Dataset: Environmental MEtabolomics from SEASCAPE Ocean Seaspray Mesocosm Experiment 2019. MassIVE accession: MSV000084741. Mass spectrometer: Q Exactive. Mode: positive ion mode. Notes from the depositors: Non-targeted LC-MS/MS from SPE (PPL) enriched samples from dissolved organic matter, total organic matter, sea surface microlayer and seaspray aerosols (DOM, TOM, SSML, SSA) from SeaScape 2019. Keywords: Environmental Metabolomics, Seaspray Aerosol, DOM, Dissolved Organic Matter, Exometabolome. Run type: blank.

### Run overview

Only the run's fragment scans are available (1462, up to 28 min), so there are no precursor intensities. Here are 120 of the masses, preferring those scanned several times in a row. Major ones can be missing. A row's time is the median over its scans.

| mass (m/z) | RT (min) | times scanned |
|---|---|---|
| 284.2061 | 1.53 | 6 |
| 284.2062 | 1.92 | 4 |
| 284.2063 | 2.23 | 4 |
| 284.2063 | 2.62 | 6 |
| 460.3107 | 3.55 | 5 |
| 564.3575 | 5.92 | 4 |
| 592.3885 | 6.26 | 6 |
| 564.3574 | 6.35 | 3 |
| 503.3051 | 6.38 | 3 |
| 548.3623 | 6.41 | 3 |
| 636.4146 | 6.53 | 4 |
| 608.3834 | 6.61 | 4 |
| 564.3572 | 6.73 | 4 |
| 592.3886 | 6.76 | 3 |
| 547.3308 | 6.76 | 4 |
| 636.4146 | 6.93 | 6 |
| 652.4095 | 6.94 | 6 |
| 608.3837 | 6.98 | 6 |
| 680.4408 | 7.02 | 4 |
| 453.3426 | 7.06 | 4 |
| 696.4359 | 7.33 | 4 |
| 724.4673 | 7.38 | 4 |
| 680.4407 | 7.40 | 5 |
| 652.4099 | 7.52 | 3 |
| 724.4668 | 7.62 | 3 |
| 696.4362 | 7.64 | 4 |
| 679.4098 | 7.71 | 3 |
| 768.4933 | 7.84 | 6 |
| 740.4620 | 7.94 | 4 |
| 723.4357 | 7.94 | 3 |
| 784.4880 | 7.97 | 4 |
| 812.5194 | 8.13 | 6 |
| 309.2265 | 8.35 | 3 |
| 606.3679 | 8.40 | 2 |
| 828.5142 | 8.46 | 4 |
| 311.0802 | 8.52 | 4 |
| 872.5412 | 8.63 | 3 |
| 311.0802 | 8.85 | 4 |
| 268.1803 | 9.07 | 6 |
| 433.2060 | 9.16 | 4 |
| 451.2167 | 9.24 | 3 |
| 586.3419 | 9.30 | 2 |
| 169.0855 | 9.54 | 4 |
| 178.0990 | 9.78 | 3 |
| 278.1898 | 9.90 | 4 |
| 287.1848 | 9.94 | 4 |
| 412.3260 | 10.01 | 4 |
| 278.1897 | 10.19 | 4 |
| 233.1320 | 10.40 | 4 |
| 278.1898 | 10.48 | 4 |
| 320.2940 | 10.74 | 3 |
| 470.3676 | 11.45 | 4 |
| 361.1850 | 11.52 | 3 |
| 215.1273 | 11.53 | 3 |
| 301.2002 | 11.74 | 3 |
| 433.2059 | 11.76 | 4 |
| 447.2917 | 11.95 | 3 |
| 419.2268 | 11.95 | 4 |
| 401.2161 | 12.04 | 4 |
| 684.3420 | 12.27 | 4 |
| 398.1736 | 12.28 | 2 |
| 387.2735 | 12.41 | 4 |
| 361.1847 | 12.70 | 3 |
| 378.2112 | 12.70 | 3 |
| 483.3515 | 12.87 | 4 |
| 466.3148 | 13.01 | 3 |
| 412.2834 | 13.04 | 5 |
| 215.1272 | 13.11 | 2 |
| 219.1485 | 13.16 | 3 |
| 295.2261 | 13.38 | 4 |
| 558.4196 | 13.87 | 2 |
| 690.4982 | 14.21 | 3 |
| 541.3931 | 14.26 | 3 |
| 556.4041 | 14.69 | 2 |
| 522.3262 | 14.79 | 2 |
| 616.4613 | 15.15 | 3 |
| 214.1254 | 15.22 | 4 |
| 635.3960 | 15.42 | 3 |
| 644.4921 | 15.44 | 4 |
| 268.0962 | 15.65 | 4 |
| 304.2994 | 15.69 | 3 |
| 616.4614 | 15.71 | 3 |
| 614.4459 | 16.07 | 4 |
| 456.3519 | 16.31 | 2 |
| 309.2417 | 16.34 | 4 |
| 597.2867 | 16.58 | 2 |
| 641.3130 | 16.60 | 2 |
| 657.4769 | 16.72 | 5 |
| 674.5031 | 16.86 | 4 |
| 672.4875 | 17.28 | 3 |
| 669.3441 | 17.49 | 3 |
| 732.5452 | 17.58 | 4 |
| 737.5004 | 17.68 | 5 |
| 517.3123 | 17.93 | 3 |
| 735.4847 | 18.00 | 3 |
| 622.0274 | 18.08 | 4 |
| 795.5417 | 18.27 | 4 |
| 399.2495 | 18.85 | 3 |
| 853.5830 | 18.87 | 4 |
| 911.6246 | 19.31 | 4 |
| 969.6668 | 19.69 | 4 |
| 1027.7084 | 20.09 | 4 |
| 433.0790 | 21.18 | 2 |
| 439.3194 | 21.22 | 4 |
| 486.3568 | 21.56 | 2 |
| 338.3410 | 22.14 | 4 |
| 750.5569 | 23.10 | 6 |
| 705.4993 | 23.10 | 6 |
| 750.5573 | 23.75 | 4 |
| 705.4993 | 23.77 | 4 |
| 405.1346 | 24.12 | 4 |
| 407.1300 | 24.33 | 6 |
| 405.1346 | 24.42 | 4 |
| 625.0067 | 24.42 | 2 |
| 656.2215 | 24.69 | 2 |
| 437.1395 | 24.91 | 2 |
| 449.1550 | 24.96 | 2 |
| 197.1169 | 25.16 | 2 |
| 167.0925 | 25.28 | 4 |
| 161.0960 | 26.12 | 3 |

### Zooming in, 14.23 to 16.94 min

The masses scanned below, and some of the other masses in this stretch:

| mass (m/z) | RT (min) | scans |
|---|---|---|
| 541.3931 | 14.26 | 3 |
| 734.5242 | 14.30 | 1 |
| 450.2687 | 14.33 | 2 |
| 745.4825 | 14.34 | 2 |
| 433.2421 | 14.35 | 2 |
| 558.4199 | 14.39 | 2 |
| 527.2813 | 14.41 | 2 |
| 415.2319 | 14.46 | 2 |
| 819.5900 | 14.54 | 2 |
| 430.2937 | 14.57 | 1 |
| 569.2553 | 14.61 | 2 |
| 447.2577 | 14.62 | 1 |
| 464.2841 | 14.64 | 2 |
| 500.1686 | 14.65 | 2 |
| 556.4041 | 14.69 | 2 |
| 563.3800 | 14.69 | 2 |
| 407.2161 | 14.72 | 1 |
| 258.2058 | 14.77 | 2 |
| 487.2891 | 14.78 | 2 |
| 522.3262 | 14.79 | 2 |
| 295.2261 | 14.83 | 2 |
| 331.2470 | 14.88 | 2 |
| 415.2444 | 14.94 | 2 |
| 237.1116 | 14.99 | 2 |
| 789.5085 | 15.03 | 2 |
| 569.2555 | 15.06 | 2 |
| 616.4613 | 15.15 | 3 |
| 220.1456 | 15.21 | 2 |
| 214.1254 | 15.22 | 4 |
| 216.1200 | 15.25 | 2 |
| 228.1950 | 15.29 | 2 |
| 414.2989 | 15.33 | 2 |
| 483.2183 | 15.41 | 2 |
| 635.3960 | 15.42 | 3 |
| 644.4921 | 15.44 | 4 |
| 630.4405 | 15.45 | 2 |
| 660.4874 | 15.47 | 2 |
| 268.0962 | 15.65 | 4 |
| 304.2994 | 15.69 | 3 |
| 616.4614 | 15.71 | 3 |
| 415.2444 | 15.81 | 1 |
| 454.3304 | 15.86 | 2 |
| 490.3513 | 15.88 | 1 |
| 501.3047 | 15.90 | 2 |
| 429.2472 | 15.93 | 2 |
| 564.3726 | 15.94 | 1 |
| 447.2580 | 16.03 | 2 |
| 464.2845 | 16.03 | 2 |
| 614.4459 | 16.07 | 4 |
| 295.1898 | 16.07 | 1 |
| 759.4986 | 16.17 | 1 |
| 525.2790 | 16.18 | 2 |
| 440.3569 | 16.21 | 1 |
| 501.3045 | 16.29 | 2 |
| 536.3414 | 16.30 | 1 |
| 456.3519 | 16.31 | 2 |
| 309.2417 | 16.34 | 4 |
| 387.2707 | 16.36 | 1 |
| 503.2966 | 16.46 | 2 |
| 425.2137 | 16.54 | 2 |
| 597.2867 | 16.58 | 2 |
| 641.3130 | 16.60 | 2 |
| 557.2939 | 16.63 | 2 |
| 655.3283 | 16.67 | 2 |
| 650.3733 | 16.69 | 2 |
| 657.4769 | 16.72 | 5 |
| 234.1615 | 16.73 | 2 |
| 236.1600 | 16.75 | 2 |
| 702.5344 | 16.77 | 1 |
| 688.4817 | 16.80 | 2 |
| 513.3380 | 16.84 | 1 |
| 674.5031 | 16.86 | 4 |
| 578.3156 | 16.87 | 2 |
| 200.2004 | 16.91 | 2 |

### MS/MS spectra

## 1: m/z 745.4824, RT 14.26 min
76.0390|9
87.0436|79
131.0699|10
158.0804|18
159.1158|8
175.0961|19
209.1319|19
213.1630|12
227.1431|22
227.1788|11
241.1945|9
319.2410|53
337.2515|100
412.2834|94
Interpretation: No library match. No formula scored well. By mass alone: 159.1158 C12H15+, 158.0804 C7H12NO3+, 131.0699 C6H11O3+, 87.0436 C4H7O2+, 76.0390 C2H6NO2+.

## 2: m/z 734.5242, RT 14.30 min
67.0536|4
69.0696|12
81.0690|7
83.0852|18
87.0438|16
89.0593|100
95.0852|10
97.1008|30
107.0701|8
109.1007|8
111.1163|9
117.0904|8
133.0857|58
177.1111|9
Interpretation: C35H76NO14+; most likely C35H72O14 as [M+NH4]+. No structure assigned.
Assigned peaks: 67.0536 = C5H7+; 69.0696 = C5H9+; 81.0690 = C6H9+; 83.0852 = C6H11+; 87.0438 = C4H7O2+; 89.0593 = C4H9O2+; 95.0852 = C7H11+; 97.1008 = C7H13+; 107.0701 = C4H11O3+; 109.1007 = C8H13+; 111.1163 = C8H15+; 117.0904 = C6H13O2+; 133.0857 = C6H13O3+; 177.1111 = C8H17O4+

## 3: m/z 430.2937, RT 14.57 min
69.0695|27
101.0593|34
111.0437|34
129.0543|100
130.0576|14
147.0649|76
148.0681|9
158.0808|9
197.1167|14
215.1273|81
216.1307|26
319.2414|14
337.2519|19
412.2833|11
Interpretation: Best ion formula, uncertain: C26H40NO4+.
Assigned peaks: 69.0695 = C5H9+; 101.0593 = C5H9O2+; 111.0437 = C6H7O2+; 129.0543 = C6H9O3+; 147.0649 = C6H11O4+; 158.0808 = C7H12NO3+; 197.1167 = C11H17O3+; 215.1273 = C11H19O4+; 319.2414 = C24H31+; 337.2519 = C24H33O+ (loss of C2H7NO3); 412.2833 = C26H38NO3+ (loss of H2O)

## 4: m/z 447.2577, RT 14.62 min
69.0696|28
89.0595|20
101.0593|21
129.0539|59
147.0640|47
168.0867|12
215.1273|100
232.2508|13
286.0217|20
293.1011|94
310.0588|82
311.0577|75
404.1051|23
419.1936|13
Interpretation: Ion formula C22H39O9+; adduct and structure open. This scan alone may not settle the call.

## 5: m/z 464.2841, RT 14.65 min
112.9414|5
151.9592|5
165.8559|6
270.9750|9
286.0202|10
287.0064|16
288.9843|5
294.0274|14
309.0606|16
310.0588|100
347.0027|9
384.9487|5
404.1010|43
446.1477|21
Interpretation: Best ion formula, uncertain: C22H42NO9+. Another ion of the same compound would help confirm this. Some main peaks are unassigned, so the spectrum may be mixed.

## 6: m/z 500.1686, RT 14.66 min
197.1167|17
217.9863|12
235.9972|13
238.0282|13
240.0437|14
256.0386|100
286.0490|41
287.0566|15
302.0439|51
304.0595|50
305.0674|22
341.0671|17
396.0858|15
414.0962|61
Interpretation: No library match. Tentative formulas, best first: C29H26NO7+ 0.83; C21H30N3O9S+ 0.10. If right, neutral C29H25NO7, [M+H]+. Assuming C29H26NO7+: fragments: 414.0962 C24H16NO6+, 396.0858 C24H14NO5+, 304.0595 C18H10NO4+, 197.1167 C11H17O3+.

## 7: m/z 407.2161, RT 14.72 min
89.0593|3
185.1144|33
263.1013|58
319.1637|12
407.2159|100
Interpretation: Best ion formula, uncertain: C17H37NaO7P+.
Assigned peaks: 89.0593 = C4H9O2+; 185.1144 = C8H18NaO3+; 263.1013 = C9H21NaO5P+ (loss of C8H16O2); 319.1637 = C13H29NaO5P+ (loss of C4H8O2); 407.2159 = precursor
Ranked candidates for C17H37O7P [M+Na]+: CCCCOCCOCCOP(C)(=O)OCCOCCOCCCC (in silico) (0.11); something else (0.89)

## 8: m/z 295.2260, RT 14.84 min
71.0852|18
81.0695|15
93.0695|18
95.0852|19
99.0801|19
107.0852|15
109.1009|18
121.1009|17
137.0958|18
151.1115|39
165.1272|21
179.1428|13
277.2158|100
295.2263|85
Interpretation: Tentatively the lipid FA 18:3;O (C18H30O3, [M+H]+).
Assigned peaks: 71.0852 = C5H11+; 81.0695 = C6H9+; 93.0695 = C7H9+; 95.0852 = C7H11+; 99.0801 = C6H11O+ (loss of C12H20O2); 107.0852 = C8H11+ (loss of C10H20O3); 109.1009 = C8H13+ (loss of C10H18O3); 121.1009 = C9H13+ (loss of C9H18O3); 137.0958 = C9H13O+ (loss of C9H18O2); 151.1115 = C10H15O+ (loss of C8H16O2); 165.1272 = C11H17O+ (loss of C7H14O2); 179.1428 = C12H19O+ (loss of C6H12O2); 277.2158 = C18H29O2+ (loss of H2O); 295.2263 = precursor

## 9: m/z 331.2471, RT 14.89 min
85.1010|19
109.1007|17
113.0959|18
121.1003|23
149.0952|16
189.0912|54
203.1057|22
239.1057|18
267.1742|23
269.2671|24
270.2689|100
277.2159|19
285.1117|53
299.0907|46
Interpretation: Best ion formula, uncertain: C18H35O5+. Another ion of the same compound would help confirm this. Some main peaks are unassigned, so the spectrum may be mixed.

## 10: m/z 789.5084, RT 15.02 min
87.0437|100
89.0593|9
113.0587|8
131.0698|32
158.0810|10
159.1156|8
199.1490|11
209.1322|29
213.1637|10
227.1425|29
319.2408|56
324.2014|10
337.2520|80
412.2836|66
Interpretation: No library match. No formula scored well. By mass alone: 158.0810 C7H12NO3+, 131.0698 C6H11O3+, 89.0593 C4H9O2+, 87.0437 C4H7O2+.

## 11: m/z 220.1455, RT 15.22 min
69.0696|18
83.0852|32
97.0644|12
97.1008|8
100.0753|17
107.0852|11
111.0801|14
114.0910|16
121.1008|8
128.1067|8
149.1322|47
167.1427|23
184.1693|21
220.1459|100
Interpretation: Best ion formula, uncertain: C11H23ClNO+.
Assigned peaks: 69.0696 = C5H9+ (loss of C6H14ClNO); 83.0852 = C6H11+ (loss of C5H12ClNO); 97.0644 = C6H9O+; 97.1008 = C7H13+ (loss of C4H10ClNO); 100.0753 = C5H10NO+ (loss of C6H13Cl); 107.0852 = C8H11+; 111.0801 = C7H11O+; 114.0910 = C6H12NO+ (loss of C5H11Cl); 128.1067 = C7H14NO+ (loss of C4H9Cl); 184.1693 = C11H22NO+ (loss of HCl); 220.1459 = precursor

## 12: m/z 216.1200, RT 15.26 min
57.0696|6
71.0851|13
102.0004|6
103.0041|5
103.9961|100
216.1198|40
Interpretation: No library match. No formula scored well. By mass alone: 71.0851 C5H11+, 57.0696 C4H9+.

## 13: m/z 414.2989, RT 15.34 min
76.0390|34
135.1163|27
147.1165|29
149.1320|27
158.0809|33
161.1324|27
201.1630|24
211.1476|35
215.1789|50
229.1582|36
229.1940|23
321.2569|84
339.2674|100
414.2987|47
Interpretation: Likely glycodeoxycholic acid, CC(CCC(=O)NCC(=O)O)C1CCC2C3CCC4CC(O)CCC4(C)C3CC(O)C12C (C26H43NO5, [M+H-2H2O]+). Class: Steroids and steroid derivatives.
Assigned peaks: 76.0390 = C2H6NO2+; 135.1163 = C10H15+; 147.1165 = C11H15+; 149.1320 = C11H17+; 158.0809 = C7H12NO3+ (piece *C(C)CCC(=O)NCC(=O)O); 161.1324 = C12H17+; 201.1630 = C15H21+; 211.1476 = C16H19+; 215.1789 = C16H23+ (loss of C10H17NO3); 229.1582 = C16H21O+ (loss of C10H19NO2); 229.1940 = C17H25+ (loss of C9H15NO3); 321.2569 = C24H33+ (loss of C2H7NO3); 339.2674 = C24H35O+ (loss of C2H5NO2); 414.2987 = precursor
Ranked candidates for C26H43NO5 [M+H-2H2O]+: glycodeoxycholic acid, CC(CCC(=O)NCC(=O)O)C1CCC2C3CCC4CC(O)CCC4(C)C3CC(O)C12C (0.85); Glycoursodeoxycholic acid, CC(CCC(=O)NCC(=O)O)C1CCC2C3C(O)CC4CC(O)CCC4(C)C3CCC12C (0.04); something else (0.11)

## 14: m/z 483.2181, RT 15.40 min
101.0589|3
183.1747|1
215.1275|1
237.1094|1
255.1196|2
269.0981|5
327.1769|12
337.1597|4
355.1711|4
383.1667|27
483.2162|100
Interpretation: Best ion formula, uncertain: C22H36NaO10+.
Assigned peaks: 101.0589 = C5H9O2+; 183.1747 = C12H23O+; 215.1275 = C11H19O4+; 255.1196 = C11H20NaO5+; 269.0981 = C11H18NaO6+; 327.1769 = C15H28NaO6+ (loss of C7H8O4); 355.1711 = C16H28NaO7+ (loss of C6H8O3); 383.1667 = C17H28NaO8+ (loss of C5H8O2); 483.2162 = precursor

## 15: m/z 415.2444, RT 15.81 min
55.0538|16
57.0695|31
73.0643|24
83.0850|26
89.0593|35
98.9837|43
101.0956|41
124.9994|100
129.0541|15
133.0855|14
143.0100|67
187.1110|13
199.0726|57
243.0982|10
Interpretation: C18H40O8P+; most likely C18H39O8P as [M+H]+. No structure assigned.
Assigned peaks: 55.0538 = C4H7+; 57.0695 = C4H9+; 73.0643 = C4H9O+; 83.0850 = C6H11+; 89.0593 = C4H9O2+; 98.9837 = H4O4P+; 101.0956 = C6H13O+; 124.9994 = C2H6O4P+; 129.0541 = C6H9O3+; 133.0855 = C6H13O3+; 143.0100 = C2H8O5P+; 187.1110 = C13H15O+; 199.0726 = C6H16O5P+; 243.0982 = C8H20O6P+ (loss of C10H20O2)
Ranked candidates for C18H39O8P [M+H]+: bis(2-butoxyethyl) 2-(3-hydroxybutoxy)ethyl phosphate, CCCCOCCOP(=O)(OCCOCCCC)OCCOCCC(C)O (0.20); bis(2-butoxyethyl) 2-(4-hydroxybutoxy)ethyl phosphate, CCCCOCCOP(=O)(OCCOCCCC)OCCOCCCCO (0.11); bis(2-butoxyethyl) 2-(2-hydroxybutoxy)ethyl phosphate, CCCCOCCOP(=O)(OCCOCCCC)OCCOCC(O)CC (in silico) (0.03); bis(2-butoxyethyl) 2-(1-hydroxybutoxy)ethyl phosphate, CCCCOCCOP(=O)(OCCOCCCC)OCCOC(O)CCC (0.03); something else (0.63)

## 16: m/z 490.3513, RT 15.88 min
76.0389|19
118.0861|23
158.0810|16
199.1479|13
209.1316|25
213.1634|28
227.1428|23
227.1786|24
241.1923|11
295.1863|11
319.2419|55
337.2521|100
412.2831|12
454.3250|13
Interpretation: Ion formula C29H48NO5+; adduct and structure open.

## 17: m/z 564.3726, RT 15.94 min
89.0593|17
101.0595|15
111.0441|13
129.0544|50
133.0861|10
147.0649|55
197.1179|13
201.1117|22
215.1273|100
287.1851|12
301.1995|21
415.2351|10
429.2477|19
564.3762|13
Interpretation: C28H54NO10+; most likely C28H50O10 as [M+NH4]+. No structure assigned.
Assigned peaks: 89.0593 = C4H9O2+; 101.0595 = C5H9O2+; 111.0441 = C6H7O2+; 129.0544 = C6H9O3+; 133.0861 = C6H13O3+; 147.0649 = C6H11O4+; 201.1117 = C10H17O4+; 215.1273 = C11H19O4+; 287.1851 = C15H27O5+; 301.1995 = C16H29O5+; 564.3762 = precursor

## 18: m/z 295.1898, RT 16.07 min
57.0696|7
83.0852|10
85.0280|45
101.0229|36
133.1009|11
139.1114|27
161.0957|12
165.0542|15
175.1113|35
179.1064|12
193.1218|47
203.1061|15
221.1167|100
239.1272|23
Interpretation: C17H27O4+; most likely C17H26O4 as [M+H]+. No structure assigned.
Assigned peaks: 57.0696 = C4H9+; 83.0852 = C6H11+; 85.0280 = C4H5O2+; 101.0229 = C4H5O3+ (loss of C13H22O); 133.1009 = C10H13+ (loss of C7H14O4); 139.1114 = C9H15O+ (loss of C8H12O3); 161.0957 = C11H13O+ (loss of C6H14O3); 165.0542 = C9H9O3+ (loss of C8H18O); 175.1113 = C12H15O+ (loss of C5H12O3); 179.1064 = C11H15O2+ (loss of C6H12O2); 193.1218 = C12H17O2+ (loss of C5H10O2); 221.1167 = C13H17O3+ (loss of C4H10O); 239.1272 = C13H19O4+ (loss of C4H8)

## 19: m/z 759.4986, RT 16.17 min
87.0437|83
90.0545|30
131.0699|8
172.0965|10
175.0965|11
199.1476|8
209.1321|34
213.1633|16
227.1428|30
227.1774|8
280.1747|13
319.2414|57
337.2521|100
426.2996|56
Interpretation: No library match. No formula scored well. By mass alone: 172.0965 C8H14NO3+, 131.0699 C6H11O3+, 90.0545 C3H8NO2+, 87.0437 C4H7O2+.

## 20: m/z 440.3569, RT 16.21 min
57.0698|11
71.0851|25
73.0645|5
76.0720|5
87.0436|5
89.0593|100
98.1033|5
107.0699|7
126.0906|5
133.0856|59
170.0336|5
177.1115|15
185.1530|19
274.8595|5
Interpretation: [M+NH4]+ of C22H46O7; a weak lead is CCCCCCCCCCOCCOCCOCCOCCOCCOCCO or something close to it.
Assigned peaks: 57.0698 = C4H9+; 71.0851 = C5H11+; 73.0645 = C4H9O+; 87.0436 = C4H7O2+; 89.0593 = C4H9O2+; 107.0699 = C4H11O3+; 133.0856 = C6H13O3+; 177.1115 = C8H17O4+; 185.1530 = C11H21O2+
Ranked candidates for C22H46O7 [M+NH4]+: CCCCCCCCCCOCCOCCOCCOCCOCCOCCO (0.36); CC(C)CCCCCCCOCCOCCOCCOCCOCCOCCO (0.06); something else (0.58)

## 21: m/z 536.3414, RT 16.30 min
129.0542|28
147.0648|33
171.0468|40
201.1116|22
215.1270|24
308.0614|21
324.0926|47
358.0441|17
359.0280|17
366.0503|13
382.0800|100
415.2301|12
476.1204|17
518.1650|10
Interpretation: Ion formula C26H50NO10+; adduct and structure open. Some main peaks are unassigned, so the spectrum may be mixed.

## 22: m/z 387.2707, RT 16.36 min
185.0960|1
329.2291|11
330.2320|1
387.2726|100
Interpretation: C19H40NaO6+; most likely C19H40O6 as [M+Na]+. No structure assigned. Another ion of the same compound would help confirm this.
Assigned peaks: 329.2291 = C16H34NaO5+ (loss of C3H6O); 387.2726 = precursor

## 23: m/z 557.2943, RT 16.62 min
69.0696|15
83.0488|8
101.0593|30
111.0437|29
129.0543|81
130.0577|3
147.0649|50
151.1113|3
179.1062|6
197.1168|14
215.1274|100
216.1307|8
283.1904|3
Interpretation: Best ion formula, uncertain: C28H45O11+.
Assigned peaks: 69.0696 = C5H9+; 83.0488 = C5H7O+; 101.0593 = C5H9O2+; 111.0437 = C6H7O2+; 129.0543 = C6H9O3+; 147.0649 = C6H11O4+; 179.1062 = C11H15O2+; 197.1168 = C11H17O3+; 215.1274 = C11H19O4+

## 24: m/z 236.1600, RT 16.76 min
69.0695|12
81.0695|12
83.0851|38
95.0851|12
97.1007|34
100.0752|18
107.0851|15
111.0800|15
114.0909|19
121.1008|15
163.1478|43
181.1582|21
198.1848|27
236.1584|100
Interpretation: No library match. No formula scored well. By mass alone: 163.1478 C12H19+, 114.0909 C6H12NO+, 111.0800 C7H11O+, 100.0752 C5H10NO+, 97.1007 C7H13+, 95.0851 C7H11+, 83.0851 C6H11+, 81.0695 C6H9+, 69.0695 C5H9+.

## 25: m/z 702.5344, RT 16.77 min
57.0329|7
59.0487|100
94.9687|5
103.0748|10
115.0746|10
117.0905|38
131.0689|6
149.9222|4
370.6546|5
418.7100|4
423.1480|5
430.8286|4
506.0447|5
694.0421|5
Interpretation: Best ion formula, uncertain: C35H76NO12+. Class: Organooxygen compounds.
Assigned peaks: 57.0329 = C3H5O+; 59.0487 = C3H7O+; 103.0748 = C5H11O2+; 115.0746 = C6H11O2+; 117.0905 = C6H13O2+

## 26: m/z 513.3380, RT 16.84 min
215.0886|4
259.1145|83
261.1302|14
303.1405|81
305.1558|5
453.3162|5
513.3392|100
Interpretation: Best ion formula, uncertain: C26H50NaO8+. Another ion of the same compound would help confirm this.
Assigned peaks: 215.0886 = C8H16NaO5+; 259.1145 = C10H20NaO6+; 261.1302 = C10H22NaO6+; 303.1405 = C12H24NaO7+; 305.1558 = C12H26NaO7+; 453.3162 = C24H46NaO6+ (loss of C2H4O2); 513.3392 = precursor

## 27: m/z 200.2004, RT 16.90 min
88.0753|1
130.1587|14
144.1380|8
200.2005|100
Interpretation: C12H26NO+; most likely C12H25NO as [M+H]+. No structure assigned.
Assigned peaks: 88.0753 = C4H10NO+ (loss of C8H16); 130.1587 = C8H20N+ (loss of C4H6O); 144.1380 = C8H18NO+ (loss of C4H8); 200.2005 = precursor
Ranked candidates for C12H25NO [M+H]+: N,N-dibutylbutanamide, CCCCN(CCCC)C(=O)CCC (0.28); N,N-dibutyl-2-methylpropanamide, CCCCN(CCCC)C(=O)C(C)C (0.14); something else (0.58)

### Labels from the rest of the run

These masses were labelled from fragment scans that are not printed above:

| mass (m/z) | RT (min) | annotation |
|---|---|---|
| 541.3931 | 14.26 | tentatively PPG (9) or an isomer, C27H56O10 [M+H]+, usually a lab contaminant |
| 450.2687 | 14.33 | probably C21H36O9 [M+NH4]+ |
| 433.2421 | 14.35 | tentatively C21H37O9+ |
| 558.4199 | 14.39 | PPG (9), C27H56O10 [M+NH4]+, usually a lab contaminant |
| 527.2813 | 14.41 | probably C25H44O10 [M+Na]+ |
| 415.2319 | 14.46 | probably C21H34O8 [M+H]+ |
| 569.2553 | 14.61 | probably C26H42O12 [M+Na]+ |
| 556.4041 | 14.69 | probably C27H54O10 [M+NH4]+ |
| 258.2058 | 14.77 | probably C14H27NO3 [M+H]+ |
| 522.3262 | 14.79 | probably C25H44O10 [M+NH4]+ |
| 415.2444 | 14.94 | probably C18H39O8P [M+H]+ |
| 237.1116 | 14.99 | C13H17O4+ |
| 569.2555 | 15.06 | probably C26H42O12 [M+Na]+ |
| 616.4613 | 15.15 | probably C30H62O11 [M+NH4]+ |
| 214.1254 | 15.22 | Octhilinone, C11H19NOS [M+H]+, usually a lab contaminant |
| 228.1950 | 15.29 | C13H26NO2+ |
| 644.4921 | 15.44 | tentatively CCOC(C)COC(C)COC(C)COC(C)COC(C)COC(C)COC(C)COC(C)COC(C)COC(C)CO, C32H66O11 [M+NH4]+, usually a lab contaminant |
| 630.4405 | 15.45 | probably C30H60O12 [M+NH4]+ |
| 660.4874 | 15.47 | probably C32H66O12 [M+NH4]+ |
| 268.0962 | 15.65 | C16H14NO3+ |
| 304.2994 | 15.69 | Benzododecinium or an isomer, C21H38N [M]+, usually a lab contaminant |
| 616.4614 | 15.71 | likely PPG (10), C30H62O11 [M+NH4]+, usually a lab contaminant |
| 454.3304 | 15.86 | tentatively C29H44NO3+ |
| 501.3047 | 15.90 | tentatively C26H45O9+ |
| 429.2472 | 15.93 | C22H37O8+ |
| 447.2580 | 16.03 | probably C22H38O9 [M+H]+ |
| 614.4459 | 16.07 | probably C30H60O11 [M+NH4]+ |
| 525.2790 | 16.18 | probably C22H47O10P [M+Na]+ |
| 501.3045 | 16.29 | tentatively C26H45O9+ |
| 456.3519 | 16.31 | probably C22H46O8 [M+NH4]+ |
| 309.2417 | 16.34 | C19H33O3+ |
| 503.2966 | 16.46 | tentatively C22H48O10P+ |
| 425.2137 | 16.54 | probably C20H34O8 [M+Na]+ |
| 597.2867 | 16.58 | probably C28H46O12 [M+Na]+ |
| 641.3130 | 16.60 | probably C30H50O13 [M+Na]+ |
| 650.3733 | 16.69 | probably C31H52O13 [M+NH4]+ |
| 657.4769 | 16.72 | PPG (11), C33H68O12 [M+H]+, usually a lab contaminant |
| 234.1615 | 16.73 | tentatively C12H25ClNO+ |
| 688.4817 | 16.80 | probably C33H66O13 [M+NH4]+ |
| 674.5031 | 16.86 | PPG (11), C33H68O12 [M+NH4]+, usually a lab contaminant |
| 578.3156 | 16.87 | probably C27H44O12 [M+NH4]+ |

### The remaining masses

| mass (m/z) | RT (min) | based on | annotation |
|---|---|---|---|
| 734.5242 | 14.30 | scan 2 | probably C35H72O14 [M+NH4]+ |
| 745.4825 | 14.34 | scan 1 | unknown |
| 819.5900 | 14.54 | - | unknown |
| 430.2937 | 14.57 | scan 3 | tentatively C26H40NO4+ |
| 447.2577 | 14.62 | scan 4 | probably C22H39O9+ |
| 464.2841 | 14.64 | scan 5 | tentatively C22H42NO9+ (the spectrum may be mixed) |
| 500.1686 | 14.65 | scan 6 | unknown |
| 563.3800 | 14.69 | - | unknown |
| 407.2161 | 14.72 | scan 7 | tentatively C17H37NaO7P+ |
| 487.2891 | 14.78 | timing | probably [M+H-H2O]+ of the molecule that gives 522.3262 (C25H44O10) |
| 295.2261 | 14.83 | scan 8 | tentatively FA 18:3;O, C18H30O3 [M+H]+ |
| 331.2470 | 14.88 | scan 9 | tentatively C18H35O5+ (the spectrum may be mixed) |
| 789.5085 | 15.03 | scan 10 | unknown |
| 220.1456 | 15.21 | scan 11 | tentatively C11H23ClNO+ |
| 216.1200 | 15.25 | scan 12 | unknown |
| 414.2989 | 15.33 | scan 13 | likely glycodeoxycholic acid, C26H43NO5 [M+H-2H2O]+ |
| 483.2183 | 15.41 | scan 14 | tentatively C22H36NaO10+ |
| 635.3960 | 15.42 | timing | probably [M+Na]+ of the molecule that gives 630.4405 (C30H60O12) |
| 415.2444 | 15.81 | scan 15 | probably C18H39O8P [M+H]+ |
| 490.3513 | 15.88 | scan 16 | probably C29H48NO5+ |
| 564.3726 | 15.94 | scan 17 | probably C28H50O10 [M+NH4]+ |
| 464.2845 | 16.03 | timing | probably [M+NH4]+ of the molecule that gives 447.2580 (C22H38O9) |
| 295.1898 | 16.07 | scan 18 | probably C17H26O4 [M+H]+ |
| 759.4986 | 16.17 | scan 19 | unknown |
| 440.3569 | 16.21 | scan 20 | tentatively CCCCCCCCCCOCCOCCOCCOCCOCCOCCO or an isomer, C22H46O7 [M+NH4]+, usually a lab contaminant |
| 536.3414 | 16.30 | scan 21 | probably C26H50NO10+ (the spectrum may be mixed) |
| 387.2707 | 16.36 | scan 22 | probably C19H40O6 [M+Na]+ |
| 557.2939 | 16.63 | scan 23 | tentatively C28H45O11+ |
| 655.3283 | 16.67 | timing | probably [M+Na]+ of the molecule that gives 650.3733 (C31H52O13) |
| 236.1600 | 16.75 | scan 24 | unknown |
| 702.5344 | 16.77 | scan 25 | tentatively C35H76NO12+ |
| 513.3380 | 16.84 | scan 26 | tentatively C26H50NaO8+ |
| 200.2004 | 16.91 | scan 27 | probably C12H25NO [M+H]+ |

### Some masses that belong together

- At 14.79 min, 2 masses probably come from one molecule, C25H44O10: 522.3262 [M+NH4]+ and 487.2891 [M+H-H2O]+.
- At 15.45 min, 2 masses probably come from one molecule, C30H60O12: 630.4405 [M+NH4]+ and 635.3960 [M+Na]+.
- At 16.03 min, 2 masses probably come from one molecule, C22H38O9: 447.2580 [M+H]+ and 464.2845 [M+NH4]+.
- At 16.69 min, 2 masses probably come from one molecule, C31H52O13: 650.3733 [M+NH4]+ and 655.3283 [M+Na]+.